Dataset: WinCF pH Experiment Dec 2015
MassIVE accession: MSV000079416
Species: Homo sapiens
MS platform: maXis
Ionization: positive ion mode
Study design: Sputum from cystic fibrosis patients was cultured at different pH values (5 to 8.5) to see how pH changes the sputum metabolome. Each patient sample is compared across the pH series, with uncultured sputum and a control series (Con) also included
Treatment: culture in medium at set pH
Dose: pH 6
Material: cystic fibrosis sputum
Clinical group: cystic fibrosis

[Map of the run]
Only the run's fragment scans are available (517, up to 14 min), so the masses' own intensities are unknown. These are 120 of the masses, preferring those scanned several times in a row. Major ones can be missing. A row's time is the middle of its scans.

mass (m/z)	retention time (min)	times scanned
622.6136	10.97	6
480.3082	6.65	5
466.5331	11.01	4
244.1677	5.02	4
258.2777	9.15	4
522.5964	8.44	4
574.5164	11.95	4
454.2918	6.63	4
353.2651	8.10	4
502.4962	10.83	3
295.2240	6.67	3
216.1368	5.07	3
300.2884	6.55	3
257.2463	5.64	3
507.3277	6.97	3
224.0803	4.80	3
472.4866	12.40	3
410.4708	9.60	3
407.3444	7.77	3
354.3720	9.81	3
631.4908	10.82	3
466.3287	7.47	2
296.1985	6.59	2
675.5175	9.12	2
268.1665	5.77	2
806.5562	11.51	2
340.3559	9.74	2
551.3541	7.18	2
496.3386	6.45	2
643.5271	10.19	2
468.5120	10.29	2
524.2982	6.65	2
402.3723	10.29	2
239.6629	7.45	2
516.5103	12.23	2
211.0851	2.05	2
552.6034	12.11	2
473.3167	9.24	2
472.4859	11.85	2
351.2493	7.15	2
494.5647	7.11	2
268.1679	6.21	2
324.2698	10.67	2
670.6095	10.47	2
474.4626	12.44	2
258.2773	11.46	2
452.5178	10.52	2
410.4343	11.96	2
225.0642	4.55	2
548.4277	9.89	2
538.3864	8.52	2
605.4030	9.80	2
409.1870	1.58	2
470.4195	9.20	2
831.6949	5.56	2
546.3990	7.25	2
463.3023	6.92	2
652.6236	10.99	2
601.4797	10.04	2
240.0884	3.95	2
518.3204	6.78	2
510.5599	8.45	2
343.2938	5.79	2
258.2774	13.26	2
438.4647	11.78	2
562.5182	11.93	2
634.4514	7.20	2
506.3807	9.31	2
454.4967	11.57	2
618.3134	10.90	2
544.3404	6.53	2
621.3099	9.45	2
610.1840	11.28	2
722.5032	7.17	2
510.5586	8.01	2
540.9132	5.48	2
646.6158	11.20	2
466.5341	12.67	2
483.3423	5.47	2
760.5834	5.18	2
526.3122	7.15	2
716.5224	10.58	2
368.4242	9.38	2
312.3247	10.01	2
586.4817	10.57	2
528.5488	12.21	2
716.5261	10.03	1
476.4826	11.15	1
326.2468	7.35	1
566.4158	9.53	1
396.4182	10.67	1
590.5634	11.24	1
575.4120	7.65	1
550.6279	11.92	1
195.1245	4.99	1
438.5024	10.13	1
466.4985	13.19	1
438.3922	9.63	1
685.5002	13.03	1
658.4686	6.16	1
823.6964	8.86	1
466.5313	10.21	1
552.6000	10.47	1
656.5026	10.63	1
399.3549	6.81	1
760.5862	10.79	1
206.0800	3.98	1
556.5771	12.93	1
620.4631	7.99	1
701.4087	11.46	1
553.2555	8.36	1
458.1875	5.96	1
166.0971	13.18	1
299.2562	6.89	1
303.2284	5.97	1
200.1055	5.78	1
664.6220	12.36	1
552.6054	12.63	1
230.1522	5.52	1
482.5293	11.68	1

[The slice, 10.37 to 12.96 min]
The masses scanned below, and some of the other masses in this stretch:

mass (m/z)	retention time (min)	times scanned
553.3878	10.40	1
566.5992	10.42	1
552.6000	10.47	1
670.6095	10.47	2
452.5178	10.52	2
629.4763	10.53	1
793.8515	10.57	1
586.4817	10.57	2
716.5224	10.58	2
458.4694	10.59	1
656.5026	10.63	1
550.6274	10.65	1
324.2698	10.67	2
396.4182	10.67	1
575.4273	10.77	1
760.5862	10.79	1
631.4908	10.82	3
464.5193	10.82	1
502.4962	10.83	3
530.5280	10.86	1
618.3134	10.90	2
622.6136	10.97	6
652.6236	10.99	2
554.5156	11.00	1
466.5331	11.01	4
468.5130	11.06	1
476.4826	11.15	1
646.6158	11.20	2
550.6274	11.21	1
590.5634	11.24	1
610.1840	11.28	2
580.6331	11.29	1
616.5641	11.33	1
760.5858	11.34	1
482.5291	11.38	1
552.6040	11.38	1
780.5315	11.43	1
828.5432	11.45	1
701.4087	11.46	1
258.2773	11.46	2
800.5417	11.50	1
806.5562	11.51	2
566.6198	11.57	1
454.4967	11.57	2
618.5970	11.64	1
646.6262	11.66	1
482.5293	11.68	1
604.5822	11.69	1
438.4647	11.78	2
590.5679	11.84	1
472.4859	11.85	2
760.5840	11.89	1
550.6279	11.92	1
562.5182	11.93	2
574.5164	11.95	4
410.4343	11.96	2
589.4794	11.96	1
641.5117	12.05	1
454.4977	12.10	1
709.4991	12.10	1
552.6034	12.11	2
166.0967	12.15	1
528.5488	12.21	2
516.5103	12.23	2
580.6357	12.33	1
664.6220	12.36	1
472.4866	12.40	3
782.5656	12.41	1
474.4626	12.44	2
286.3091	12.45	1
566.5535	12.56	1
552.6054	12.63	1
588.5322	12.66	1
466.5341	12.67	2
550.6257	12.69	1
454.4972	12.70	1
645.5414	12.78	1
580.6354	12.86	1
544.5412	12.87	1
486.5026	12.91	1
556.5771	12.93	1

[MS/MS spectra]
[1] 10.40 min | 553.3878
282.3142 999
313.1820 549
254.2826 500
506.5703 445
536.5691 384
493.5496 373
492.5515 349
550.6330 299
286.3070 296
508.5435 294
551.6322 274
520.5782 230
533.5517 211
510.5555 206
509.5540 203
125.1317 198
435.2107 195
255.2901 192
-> Fragments with one fitting formula: 125.1317 C9H17+.

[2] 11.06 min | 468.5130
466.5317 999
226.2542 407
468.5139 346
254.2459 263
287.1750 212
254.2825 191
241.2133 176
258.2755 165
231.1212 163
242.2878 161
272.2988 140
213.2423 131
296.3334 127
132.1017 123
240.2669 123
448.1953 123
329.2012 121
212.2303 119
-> No annotation.

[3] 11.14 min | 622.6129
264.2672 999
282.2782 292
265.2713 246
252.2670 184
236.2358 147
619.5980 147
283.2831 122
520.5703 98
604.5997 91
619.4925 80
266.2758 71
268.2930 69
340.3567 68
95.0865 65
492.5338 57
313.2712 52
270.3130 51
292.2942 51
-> Fragments are those of a ceramide. Mass fits Cer 18:1;O2/22:0, C40H79NO3, as [M+H]+.
Peak assignments:
- 236.2358 C16H30N+
- 252.2670 C17H34N+
- 264.2672 C18H34N+
- 270.3130 C18H40N+
- 282.2782 C18H36NO+
- 313.2712 C19H37O3+
- 340.3567 C22H46NO+
- 604.5997 C40H78NO2+ loss of H2O

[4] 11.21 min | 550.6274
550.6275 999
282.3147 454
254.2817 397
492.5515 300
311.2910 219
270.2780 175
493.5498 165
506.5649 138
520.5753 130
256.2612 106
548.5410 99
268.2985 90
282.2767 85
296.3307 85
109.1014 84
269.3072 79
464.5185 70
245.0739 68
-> Best ion formula, uncertain: C38H80N+. A better scan would help confirm this.

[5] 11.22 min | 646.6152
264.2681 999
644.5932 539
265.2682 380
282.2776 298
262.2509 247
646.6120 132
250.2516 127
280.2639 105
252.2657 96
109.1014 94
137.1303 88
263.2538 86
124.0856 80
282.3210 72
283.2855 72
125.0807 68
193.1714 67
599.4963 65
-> Fragments with one fitting formula: 109.1014 C8H13+.

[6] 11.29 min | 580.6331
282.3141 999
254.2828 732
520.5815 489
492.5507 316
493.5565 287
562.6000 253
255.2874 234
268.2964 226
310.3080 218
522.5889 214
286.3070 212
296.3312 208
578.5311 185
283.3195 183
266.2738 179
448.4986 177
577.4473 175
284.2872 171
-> Best ion formula, uncertain: C39H82NO+. A better scan would help confirm this.

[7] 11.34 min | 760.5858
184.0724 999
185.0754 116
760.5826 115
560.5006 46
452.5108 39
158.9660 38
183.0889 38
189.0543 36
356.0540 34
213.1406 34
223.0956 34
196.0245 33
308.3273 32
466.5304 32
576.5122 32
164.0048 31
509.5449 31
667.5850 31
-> A weak lead: PC 34:1, C42H82NO8P, [M+H]+. A better scan would help confirm this. (p = 0.68).
Peak assignments:
- 184.0724 C5H15NO4P+
- 560.5006 C36H66NO3+
- 760.5826 precursor

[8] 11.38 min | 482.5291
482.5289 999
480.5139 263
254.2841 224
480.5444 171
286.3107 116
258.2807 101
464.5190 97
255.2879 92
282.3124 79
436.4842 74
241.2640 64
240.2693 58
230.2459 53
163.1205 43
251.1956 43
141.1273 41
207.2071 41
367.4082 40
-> Neutral losses: H2O to 464.5190. Fragments with one fitting formula: 141.1273 C9H17O+.

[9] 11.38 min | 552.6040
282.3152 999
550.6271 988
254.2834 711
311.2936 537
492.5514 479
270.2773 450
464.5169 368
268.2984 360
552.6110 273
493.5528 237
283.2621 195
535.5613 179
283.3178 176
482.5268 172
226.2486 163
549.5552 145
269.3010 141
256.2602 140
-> Best ion formula, uncertain: C37H78NO+. (p = 0.61).
Peak assignments:
- 254.2834 C17H36N+
- 268.2984 C18H38N+
- 270.2773 C17H36NO+
- 282.3152 C19H40N+
- 464.5169 C32H66N+ loss of C5H12O
- 482.5268 C32H68NO+ loss of C5H10
- 492.5514 C34H70N+ loss of C3H8O
- 552.6110 precursor

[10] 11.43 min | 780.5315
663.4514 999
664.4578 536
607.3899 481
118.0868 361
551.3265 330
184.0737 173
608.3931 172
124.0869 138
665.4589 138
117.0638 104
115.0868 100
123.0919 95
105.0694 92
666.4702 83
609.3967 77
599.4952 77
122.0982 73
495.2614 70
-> Fragments with one fitting formula: 123.0919 C7H11N2+, 118.0868 C5H12NO2+, 115.0868 C5H11N2O+, 105.0694 C8H9+.

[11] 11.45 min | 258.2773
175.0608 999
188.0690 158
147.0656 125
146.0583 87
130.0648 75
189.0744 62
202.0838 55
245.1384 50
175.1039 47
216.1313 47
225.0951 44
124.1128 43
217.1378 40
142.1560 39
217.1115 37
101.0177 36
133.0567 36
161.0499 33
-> Best ion formula, uncertain: C16H36NO+. A better scan would help confirm this. Much of the strong signal is not assigned to this ion.

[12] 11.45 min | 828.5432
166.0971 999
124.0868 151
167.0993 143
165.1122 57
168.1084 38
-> A weak lead: PC 38:6, C46H80NO8P, [M+Na]+. This ion alone may not settle the call. (p = 0.62).
Peak assignments:
- 165.1122 C7H17O4+
- 166.0971 C10H14O2+•

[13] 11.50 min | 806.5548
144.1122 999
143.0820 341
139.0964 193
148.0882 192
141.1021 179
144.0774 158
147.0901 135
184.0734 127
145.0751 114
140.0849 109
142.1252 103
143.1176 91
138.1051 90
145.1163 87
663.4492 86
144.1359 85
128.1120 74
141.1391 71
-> Appears at about the same time as scan 12, and together they fit one molecule, C46H80NO8P, as [M+Na]+ there and [M+H]+ here. From this scan alone: Fragments with one fitting formula: 145.0751 C9H9N2+, 141.1391 C8H17N2+.

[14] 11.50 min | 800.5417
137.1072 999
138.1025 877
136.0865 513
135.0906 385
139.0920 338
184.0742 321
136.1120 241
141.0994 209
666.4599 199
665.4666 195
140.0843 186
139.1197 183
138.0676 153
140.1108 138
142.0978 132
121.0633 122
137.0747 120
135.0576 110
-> Fragments with one fitting formula: 137.1072 C8H13N2+, 136.1120 C9H14N+, 135.0906 C8H11N2+.

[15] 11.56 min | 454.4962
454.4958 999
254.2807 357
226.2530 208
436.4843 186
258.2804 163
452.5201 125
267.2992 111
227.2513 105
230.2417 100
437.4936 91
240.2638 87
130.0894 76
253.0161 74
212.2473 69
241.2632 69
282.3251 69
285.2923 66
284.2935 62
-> Best ion formula, uncertain: C30H64NO+.

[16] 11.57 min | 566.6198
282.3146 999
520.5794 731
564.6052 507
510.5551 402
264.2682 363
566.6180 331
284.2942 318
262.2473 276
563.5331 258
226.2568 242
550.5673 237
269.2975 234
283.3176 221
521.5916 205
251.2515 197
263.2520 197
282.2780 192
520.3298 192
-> Best ion formula, uncertain: C38H80NO+. Much of the strong signal is not assigned to this ion.

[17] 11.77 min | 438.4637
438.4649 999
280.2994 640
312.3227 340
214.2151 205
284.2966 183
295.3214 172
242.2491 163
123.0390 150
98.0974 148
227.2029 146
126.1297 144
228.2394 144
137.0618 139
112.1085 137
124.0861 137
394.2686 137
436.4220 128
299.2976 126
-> Best ion formula, uncertain: C29H60NO+.

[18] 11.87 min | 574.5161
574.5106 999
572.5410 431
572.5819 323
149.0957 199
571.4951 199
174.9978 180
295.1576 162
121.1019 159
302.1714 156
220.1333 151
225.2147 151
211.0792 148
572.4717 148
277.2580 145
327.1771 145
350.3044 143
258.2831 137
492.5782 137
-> Best ion formula, uncertain: C35H69NNaO3+. This ion alone may not settle the call.

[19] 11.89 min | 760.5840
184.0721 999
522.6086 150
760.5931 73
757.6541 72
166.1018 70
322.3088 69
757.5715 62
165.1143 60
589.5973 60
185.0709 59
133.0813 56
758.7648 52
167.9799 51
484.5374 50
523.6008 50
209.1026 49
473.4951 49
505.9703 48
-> Lipid: PC 34:1 (C42H82NO8P, [M+H]+).
Peak assignments:
- 184.0721 C5H15NO4P+
- 322.3088 C21H40NO+

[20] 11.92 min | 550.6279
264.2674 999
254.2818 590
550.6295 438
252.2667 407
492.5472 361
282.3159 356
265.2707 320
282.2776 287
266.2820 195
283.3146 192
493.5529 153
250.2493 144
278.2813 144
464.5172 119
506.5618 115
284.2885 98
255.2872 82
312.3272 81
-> Best ion formula, uncertain: C38H80N+. A better scan would help confirm this.

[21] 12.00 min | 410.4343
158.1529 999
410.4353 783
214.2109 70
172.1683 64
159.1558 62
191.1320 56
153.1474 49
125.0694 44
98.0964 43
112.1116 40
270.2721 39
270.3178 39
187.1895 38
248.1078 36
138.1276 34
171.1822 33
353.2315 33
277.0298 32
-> Best ion formula, uncertain: C27H56NO+. A better scan would help confirm this. (p = 0.88).
Peak assignments:
- 98.0964 C6H12N+
- 158.1529 C9H20NO+
- 172.1683 C10H22NO+
- 410.4353 precursor

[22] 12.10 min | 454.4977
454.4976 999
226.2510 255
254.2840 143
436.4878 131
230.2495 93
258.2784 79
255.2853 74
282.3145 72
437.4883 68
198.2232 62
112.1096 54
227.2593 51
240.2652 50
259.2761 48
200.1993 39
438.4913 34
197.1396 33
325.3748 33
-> Best ion formula, uncertain: C30H64NO+. A better scan would help confirm this.

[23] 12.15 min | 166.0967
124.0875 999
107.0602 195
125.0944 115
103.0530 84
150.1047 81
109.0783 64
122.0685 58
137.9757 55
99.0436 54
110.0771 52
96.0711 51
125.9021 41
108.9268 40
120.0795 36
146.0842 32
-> Best ion formula, uncertain: C8H12N3O+. A better scan would help confirm this.

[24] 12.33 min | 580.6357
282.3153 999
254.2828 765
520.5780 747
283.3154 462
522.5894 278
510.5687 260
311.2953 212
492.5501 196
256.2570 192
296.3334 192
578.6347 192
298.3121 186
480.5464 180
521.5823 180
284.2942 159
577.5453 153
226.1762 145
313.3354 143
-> Best ion formula, uncertain: C39H82NO+.

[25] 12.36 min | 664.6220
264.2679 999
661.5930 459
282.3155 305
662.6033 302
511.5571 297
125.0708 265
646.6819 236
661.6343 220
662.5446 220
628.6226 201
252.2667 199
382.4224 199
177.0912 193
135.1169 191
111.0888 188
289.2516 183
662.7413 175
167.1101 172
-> Best ion formula, uncertain: C42H82NO4+. A better scan would help confirm this.

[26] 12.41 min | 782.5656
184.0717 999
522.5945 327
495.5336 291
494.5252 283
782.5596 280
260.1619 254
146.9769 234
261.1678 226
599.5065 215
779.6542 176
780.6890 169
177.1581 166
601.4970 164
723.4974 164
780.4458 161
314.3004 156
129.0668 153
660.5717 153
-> C44H81NO8P+; most likely C44H80NO8P as [M+H]+. No structure assigned. (p = 0.75). Class: Glycerophospholipids.
Peak assignments:
- 184.0717 C5H15NO4P+
- 260.1619 C16H22NO2+
- 261.1678 C13H25O5+
- 494.5252 C33H68NO+
- 522.5945 C36H76N+
- 723.4974 C41H72O8P+ loss of C3H9N
- 782.5596 precursor

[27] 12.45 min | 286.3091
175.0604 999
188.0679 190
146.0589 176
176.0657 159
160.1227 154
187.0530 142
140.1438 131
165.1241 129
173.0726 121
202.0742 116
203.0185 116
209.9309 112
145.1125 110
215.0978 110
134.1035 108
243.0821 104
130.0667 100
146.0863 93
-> Best ion formula, uncertain: C18H40NO+. Much of the strong signal is not assigned to this ion.

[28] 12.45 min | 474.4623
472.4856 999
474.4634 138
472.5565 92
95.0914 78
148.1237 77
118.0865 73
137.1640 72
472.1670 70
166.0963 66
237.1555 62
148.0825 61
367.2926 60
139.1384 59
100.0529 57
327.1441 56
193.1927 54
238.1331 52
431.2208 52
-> Fragments with one fitting formula: 166.0963 C8H12N3O+, 118.0865 C5H12NO2+.

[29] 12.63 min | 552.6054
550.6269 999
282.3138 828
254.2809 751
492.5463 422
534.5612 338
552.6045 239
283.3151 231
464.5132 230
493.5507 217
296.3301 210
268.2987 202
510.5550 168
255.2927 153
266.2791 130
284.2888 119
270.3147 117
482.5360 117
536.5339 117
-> Best ion formula, uncertain: C37H78NO+. A better scan would help confirm this. Much of the strong signal is not assigned to this ion.

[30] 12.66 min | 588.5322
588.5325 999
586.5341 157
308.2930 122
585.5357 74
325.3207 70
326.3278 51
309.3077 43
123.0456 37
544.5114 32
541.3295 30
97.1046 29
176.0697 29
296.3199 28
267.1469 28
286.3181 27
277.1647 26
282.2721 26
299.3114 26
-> Best ion formula, uncertain: C36H71NNaO3+. This ion alone may not settle the call.

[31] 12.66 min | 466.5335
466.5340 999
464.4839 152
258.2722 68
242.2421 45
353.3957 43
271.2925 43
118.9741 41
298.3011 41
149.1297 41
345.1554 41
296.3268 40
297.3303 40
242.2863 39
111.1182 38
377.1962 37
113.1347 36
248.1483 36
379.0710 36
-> Best ion formula, uncertain: C32H68N+. A better scan would help confirm this.

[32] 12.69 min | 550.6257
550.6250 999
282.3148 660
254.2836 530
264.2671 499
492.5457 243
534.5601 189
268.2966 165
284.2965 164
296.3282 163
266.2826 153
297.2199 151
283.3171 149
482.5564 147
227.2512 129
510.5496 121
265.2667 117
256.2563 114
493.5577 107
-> Best ion formula, uncertain: C38H80N+.

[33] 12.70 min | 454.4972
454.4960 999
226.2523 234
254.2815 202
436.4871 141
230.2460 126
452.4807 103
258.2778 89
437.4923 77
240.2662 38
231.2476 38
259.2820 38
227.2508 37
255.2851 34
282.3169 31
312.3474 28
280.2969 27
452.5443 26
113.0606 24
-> C30H64NO+; most likely C30H63NO as [M+H]+. No structure assigned. (p = 0.90). Class: Organonitrogen compounds.
Structure candidates for C30H63NO [M+H]+, most likely first:
- N-tetradecylhexadecan-1-amine oxide, CCCCCCCCCCCCCCCC[NH+]([O-])CCCCCCCCCCCCCC 27%
- CCCCCCCCCCCCCCCCCC[NH+]([O-])CCCCCCCCCCCC (in silico) 3%
- none of these 70%
Peak assignments:
- 226.2523 C15H32N+
- 230.2460 C14H32NO+
- 240.2662 C16H34N+
- 254.2815 C17H36N+
- 258.2778 C16H36NO+ loss of C14H28
- 436.4871 C30H62N+ loss of H2O
- 454.4960 precursor

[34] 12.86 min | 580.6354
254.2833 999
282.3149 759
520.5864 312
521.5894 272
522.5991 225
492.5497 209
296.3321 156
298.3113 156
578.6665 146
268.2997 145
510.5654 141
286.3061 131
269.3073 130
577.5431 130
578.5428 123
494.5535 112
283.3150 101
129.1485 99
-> Best ion formula, uncertain: C39H82NO+. (p = 0.82). Class: Organonitrogen compounds.
Peak assignments:
- 254.2833 C17H36N+
- 268.2997 C18H38N+
- 282.3149 C19H40N+
- 296.3321 C20H42N+
- 298.3113 C19H40NO+
- 492.5497 C34H70N+ loss of C5H12O

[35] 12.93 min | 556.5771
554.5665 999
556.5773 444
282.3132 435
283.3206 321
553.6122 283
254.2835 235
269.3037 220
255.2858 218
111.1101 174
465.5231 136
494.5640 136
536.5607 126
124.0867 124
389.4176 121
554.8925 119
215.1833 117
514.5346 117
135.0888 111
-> Ranked ion formulas (unconfirmed): C39H74N+, score 0.28.

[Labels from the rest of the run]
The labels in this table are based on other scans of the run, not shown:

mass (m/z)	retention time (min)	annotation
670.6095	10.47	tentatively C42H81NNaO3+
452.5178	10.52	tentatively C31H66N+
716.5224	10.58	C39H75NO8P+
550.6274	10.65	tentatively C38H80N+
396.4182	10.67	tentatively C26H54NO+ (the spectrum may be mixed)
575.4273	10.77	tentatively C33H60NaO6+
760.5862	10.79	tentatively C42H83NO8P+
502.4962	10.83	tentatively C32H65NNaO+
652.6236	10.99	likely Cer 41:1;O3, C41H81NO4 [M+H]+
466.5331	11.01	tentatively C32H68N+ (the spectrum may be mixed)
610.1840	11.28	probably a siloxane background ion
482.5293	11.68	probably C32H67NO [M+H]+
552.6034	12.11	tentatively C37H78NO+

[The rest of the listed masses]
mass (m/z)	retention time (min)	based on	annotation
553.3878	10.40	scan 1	no label
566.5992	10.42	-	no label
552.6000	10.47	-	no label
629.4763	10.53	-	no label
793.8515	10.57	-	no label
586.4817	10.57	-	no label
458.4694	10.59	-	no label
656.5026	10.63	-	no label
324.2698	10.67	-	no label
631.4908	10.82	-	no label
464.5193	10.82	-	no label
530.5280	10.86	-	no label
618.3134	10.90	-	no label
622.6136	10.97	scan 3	Cer 18:1;O2/22:0, C40H79NO3 [M+H]+
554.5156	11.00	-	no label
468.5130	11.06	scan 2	no label
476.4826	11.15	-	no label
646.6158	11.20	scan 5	no label
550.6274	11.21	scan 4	tentatively C38H80N+
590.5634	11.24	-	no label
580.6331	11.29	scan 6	tentatively C39H82NO+
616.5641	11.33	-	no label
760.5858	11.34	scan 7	tentatively PC 34:1, C42H82NO8P [M+H]+
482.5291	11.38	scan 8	no label
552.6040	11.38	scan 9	tentatively C37H78NO+
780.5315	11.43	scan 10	no label
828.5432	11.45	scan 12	tentatively PC 38:6, C46H80NO8P [M+Na]+
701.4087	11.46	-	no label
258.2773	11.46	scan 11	tentatively C16H36NO+ (the spectrum may be mixed)
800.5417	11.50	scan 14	no label
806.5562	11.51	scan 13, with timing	probably [M+H]+ of the molecule that gives 828.5432 (tentatively PC 38:6)
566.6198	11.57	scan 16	tentatively C38H80NO+ (the spectrum may be mixed)
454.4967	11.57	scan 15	tentatively C30H64NO+
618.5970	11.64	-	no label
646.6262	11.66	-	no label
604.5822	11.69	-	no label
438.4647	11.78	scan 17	tentatively C29H60NO+
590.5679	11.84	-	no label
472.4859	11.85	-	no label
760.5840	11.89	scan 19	PC 34:1, C42H82NO8P [M+H]+
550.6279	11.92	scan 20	tentatively C38H80N+
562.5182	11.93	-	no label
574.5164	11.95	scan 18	tentatively C35H69NNaO3+
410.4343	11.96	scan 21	tentatively C27H56NO+
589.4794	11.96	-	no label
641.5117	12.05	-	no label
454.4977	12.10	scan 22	tentatively C30H64NO+
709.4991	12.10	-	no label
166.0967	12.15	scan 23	tentatively C8H12N3O+
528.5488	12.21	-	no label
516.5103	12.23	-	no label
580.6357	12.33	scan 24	tentatively C39H82NO+
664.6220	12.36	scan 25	tentatively C42H82NO4+
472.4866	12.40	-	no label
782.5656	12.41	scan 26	probably C44H80NO8P [M+H]+
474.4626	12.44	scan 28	no label
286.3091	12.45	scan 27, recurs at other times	tentatively C18H40NO+ (the spectrum may be mixed) (perhaps background, or a peak's tail)
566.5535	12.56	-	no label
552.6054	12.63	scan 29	tentatively C37H78NO+ (the spectrum may be mixed)
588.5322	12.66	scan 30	tentatively C36H71NNaO3+
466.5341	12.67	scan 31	tentatively C32H68N+
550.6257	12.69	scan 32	tentatively C38H80N+
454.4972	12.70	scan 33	probably C30H63NO [M+H]+
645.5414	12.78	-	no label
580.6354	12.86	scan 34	tentatively C39H82NO+
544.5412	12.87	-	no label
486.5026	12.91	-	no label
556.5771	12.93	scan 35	no label

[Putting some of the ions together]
- At 11.45 min, 2 masses probably come from one molecule, tentatively PC 38:6 (C46H80NO8P): 828.5432 [M+Na]+ and 806.5562 [M+H]+.